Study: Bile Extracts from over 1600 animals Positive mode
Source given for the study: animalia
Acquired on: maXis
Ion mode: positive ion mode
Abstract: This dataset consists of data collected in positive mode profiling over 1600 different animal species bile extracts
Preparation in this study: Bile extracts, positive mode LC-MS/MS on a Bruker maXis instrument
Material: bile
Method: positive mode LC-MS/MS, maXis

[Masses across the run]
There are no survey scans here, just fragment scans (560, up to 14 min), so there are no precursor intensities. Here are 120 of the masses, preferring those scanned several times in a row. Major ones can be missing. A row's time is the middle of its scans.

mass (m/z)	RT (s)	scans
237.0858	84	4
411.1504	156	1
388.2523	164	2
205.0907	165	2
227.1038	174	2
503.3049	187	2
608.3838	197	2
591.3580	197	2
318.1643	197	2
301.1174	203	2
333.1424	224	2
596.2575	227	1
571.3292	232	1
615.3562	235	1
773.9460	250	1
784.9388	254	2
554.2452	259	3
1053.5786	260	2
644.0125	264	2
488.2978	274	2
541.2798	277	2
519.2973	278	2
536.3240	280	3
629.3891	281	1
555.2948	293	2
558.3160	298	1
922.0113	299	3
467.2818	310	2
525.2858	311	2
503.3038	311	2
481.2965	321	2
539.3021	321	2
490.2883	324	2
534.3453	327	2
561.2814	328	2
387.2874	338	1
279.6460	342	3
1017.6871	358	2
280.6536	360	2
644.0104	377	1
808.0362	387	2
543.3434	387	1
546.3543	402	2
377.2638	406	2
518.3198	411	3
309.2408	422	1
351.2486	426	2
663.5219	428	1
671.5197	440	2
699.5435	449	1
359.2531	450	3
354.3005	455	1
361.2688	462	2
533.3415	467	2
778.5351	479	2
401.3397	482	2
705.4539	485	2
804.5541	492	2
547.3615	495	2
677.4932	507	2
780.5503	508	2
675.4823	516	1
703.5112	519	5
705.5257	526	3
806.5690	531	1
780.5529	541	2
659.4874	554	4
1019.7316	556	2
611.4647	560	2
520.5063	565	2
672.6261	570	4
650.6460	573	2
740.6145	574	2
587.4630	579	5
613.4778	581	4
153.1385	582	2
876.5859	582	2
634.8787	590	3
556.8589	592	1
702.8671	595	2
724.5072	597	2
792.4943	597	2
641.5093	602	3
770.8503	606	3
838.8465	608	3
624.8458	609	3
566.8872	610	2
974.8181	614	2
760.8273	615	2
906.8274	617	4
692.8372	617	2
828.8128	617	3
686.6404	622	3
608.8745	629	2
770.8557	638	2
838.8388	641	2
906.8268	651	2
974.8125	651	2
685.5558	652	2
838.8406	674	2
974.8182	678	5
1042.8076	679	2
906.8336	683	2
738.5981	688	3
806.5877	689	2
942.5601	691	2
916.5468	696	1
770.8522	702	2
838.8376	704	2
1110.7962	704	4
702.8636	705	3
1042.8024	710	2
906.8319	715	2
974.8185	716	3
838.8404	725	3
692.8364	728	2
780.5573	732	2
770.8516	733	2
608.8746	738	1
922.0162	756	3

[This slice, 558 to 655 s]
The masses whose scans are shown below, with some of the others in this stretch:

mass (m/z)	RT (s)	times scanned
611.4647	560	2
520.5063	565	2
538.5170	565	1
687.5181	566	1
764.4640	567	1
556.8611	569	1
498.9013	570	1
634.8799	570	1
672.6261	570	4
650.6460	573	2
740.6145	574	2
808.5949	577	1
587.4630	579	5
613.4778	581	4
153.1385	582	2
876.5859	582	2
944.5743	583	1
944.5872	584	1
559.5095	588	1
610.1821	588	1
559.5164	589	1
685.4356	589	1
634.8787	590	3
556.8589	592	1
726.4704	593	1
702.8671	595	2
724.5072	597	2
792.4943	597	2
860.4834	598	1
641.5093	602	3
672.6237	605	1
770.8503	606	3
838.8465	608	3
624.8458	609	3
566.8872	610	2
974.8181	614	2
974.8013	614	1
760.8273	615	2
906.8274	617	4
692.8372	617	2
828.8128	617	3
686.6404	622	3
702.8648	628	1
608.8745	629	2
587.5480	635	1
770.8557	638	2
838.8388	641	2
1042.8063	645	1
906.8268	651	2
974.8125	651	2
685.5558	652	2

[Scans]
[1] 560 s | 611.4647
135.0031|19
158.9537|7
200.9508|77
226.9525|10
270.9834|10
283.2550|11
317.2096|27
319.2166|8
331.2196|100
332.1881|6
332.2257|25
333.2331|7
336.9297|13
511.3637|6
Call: Best ion formula, uncertain: C37H64NaO5+. This scan alone may not settle the call. Much of the strong signal is not assigned to this ion.

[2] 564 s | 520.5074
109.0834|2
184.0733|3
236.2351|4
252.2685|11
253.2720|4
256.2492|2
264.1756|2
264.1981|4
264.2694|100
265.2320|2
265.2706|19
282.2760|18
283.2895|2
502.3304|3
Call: Level 3: Cer 18:1;O2/16:0 | C34H67NO3 | [M+H-H2O]+.

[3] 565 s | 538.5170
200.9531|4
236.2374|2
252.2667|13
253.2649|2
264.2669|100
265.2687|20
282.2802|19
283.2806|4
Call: Comes out with scan 2, and the two masses fit one molecule, C34H67NO3, as [M+H-H2O]+ there and [M+H]+ here. Fragments are those of a ceramide. Mass fits Cer 18:1;O2/16:0, C34H67NO3, as [M+H]+.

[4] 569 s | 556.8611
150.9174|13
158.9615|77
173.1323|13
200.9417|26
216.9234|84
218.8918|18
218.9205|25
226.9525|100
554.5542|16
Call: Reads as inorganic or metal-containing ion.

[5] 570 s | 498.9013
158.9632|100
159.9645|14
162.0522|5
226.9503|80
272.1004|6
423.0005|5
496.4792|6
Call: Reads as salt cluster ion.

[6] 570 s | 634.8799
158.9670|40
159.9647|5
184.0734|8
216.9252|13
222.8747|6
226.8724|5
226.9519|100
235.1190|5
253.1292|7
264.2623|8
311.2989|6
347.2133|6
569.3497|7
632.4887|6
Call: Reads as salt cluster ion. This scan alone may not settle the call.

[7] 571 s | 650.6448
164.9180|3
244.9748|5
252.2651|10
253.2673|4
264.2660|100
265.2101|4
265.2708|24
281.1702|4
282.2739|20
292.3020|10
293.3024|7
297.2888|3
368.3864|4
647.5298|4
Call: Best ion formula, uncertain: C42H84NO3+. This scan alone may not settle the call.

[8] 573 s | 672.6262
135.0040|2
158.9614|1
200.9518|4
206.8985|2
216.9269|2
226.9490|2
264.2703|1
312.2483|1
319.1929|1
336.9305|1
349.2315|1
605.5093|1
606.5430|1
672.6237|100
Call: Reads as inorganic or metal-containing ion.

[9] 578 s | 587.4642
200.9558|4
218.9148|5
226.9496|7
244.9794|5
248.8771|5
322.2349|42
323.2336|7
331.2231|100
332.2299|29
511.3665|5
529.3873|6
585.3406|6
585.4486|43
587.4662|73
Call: Ion C35H64NaO5+, likely [M+Na]+ of C35H64O5; structure open. This scan alone may not settle the call.

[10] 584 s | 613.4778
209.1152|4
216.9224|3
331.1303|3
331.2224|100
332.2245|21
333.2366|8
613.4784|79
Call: Tentative formulas, best first: C34H65N2O7+, score 0.59. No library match.

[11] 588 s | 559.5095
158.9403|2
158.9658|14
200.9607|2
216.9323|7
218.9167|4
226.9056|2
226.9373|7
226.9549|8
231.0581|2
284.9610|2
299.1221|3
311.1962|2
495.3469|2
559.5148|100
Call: Reads as inorganic or metal-containing ion.

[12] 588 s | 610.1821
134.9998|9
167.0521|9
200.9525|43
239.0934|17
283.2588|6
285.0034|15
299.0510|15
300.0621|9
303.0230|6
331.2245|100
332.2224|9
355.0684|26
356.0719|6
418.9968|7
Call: Reads as siloxane background ion. This scan alone may not settle the call.

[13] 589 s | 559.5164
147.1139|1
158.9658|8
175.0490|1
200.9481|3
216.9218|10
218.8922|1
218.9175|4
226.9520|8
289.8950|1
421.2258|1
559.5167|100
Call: Reads as inorganic or metal-containing ion.

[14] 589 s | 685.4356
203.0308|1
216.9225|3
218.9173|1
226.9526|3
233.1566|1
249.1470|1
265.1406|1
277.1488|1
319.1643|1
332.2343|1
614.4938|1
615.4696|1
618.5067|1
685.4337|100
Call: Ion formula C42H63NaO4P+; adduct and structure open. This ion alone may not settle the call.

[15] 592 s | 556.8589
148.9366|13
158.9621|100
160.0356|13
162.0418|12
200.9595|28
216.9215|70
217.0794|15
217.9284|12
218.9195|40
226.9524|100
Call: Reads as inorganic or metal-containing ion.

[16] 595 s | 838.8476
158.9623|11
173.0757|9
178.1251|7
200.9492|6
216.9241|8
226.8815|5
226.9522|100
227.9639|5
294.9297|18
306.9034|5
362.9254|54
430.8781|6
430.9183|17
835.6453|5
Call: Reads as salt cluster ion (C12H8O20F6Na11+).

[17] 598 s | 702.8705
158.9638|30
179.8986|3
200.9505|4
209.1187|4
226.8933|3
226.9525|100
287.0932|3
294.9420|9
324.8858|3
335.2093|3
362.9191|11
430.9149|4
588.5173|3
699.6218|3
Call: Reads as salt cluster ion (C10O10F15Na6+).

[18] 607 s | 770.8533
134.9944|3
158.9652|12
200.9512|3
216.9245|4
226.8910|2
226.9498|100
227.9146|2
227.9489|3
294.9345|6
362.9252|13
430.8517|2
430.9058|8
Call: Reads as salt cluster ion. This scan alone may not settle the call.

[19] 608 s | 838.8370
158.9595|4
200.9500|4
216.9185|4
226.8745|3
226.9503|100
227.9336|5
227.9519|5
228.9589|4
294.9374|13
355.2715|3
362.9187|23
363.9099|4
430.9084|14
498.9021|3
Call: Reads as salt cluster ion.

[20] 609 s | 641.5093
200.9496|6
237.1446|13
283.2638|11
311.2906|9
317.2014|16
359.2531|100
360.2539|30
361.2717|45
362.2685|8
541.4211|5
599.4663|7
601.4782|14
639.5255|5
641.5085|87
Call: Reads as inorganic or metal-containing ion. This scan alone may not settle the call.

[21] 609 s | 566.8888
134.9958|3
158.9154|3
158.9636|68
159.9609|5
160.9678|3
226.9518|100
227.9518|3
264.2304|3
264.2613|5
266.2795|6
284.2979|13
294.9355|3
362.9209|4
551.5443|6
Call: Reads as salt cluster ion.

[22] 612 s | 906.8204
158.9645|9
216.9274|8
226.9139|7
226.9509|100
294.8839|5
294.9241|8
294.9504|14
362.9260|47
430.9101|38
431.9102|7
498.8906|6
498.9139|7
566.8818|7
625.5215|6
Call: Reads as salt cluster ion.

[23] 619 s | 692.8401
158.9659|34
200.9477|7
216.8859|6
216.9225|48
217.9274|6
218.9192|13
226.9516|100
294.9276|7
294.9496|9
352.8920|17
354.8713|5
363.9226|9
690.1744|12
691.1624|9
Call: Reads as inorganic or metal-containing ion.

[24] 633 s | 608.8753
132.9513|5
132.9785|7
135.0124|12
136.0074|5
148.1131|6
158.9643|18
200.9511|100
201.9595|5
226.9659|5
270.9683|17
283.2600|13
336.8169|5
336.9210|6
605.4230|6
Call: Reads as inorganic or metal-containing ion. This scan alone may not settle the call.

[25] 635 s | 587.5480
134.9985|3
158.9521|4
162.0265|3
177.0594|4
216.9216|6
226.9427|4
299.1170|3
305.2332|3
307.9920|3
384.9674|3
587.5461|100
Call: Reads as inorganic or metal-containing ion. This scan alone may not settle the call.

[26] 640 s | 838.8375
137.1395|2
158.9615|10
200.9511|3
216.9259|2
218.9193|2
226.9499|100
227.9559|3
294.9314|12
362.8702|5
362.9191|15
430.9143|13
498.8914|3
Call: Reads as salt cluster ion.

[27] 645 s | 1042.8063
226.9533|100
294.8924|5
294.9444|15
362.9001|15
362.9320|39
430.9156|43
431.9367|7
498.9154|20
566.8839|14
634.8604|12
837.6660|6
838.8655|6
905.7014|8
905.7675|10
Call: Best ion formula, uncertain: C64H109NNaO8+. This ion alone may not settle the call. Much of the strong signal is not assigned to this ion.

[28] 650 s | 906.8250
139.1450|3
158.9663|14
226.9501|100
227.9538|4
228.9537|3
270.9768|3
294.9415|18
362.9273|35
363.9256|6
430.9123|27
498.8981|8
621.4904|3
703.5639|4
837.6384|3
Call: Reads as salt cluster ion.

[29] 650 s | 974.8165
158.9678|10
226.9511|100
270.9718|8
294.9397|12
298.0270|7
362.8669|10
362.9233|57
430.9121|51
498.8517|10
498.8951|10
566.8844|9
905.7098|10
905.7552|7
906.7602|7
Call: Best ion formula, uncertain: C63H108NO6+. This scan alone may not settle the call. Much of the strong signal is not assigned to this ion.

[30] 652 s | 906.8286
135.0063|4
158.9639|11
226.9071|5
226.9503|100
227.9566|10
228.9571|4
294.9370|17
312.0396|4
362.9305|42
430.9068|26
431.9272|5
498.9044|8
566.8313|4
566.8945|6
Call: Reads as salt cluster ion. This scan alone may not settle the call.

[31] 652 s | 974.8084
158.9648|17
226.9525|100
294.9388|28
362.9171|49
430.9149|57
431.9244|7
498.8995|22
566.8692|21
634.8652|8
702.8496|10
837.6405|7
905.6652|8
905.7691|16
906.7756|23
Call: Best ion formula, uncertain: C63H108NO6+. This scan alone may not settle the call. Much of the strong signal is not assigned to this ion.

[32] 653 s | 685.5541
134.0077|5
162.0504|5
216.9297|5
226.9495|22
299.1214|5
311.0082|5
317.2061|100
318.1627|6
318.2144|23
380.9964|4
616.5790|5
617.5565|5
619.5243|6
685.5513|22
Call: Ion C45H74NaO3+, likely [M+Na]+ of C45H74O3; structure open. This scan alone may not settle the call.

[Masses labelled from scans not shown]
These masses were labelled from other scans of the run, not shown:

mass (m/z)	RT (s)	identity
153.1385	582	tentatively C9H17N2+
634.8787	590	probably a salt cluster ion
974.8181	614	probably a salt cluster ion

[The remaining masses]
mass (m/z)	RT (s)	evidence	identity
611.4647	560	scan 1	tentatively C37H64NaO5+ (the spectrum may be mixed)
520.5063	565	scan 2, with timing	probably [M+H-H2O]+ of the molecule that gives 538.5170 (Cer 18:1;O2/16:0)
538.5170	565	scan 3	Cer 18:1;O2/16:0, C34H67NO3 [M+H]+
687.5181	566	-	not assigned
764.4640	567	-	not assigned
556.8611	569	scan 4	probably an inorganic or metal-containing ion
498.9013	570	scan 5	probably a salt cluster ion
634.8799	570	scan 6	probably a salt cluster ion
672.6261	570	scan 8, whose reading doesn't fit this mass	not assigned
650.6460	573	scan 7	tentatively C42H84NO3+
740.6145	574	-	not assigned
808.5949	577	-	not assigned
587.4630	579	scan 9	probably C35H64O5 [M+Na]+
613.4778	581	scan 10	not assigned
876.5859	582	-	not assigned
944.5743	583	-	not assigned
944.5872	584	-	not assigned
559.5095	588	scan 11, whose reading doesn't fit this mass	not assigned
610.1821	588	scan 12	probably a siloxane background ion
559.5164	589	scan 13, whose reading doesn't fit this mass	not assigned
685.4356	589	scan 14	probably C42H63NaO4P+
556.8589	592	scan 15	probably an inorganic or metal-containing ion
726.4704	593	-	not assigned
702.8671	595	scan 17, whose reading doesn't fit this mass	not assigned
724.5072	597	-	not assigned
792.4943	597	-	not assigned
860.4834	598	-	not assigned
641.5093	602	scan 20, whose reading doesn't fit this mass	not assigned
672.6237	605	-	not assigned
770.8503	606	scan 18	probably a salt cluster ion
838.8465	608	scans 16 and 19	probably a salt cluster ion
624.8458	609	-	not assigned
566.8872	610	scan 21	probably a salt cluster ion
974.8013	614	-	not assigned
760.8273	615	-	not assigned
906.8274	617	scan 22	probably a salt cluster ion
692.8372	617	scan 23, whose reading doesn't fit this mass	not assigned
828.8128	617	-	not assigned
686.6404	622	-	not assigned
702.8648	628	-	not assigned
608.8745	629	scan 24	probably an inorganic or metal-containing ion
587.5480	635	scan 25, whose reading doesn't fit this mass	not assigned
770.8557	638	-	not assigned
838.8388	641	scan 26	probably a salt cluster ion
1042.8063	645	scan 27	tentatively C64H109NNaO8+ (the spectrum may be mixed)
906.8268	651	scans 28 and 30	probably a salt cluster ion
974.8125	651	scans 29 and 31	tentatively C63H108NO6+ (the spectrum may be mixed)
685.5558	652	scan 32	probably C45H74O3 [M+Na]+

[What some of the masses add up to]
- At 565 s, 2 masses probably come from one molecule, Cer 18:1;O2/16:0 (C34H67NO3): 538.5170 [M+H]+ and 520.5063 [M+H-H2O]+.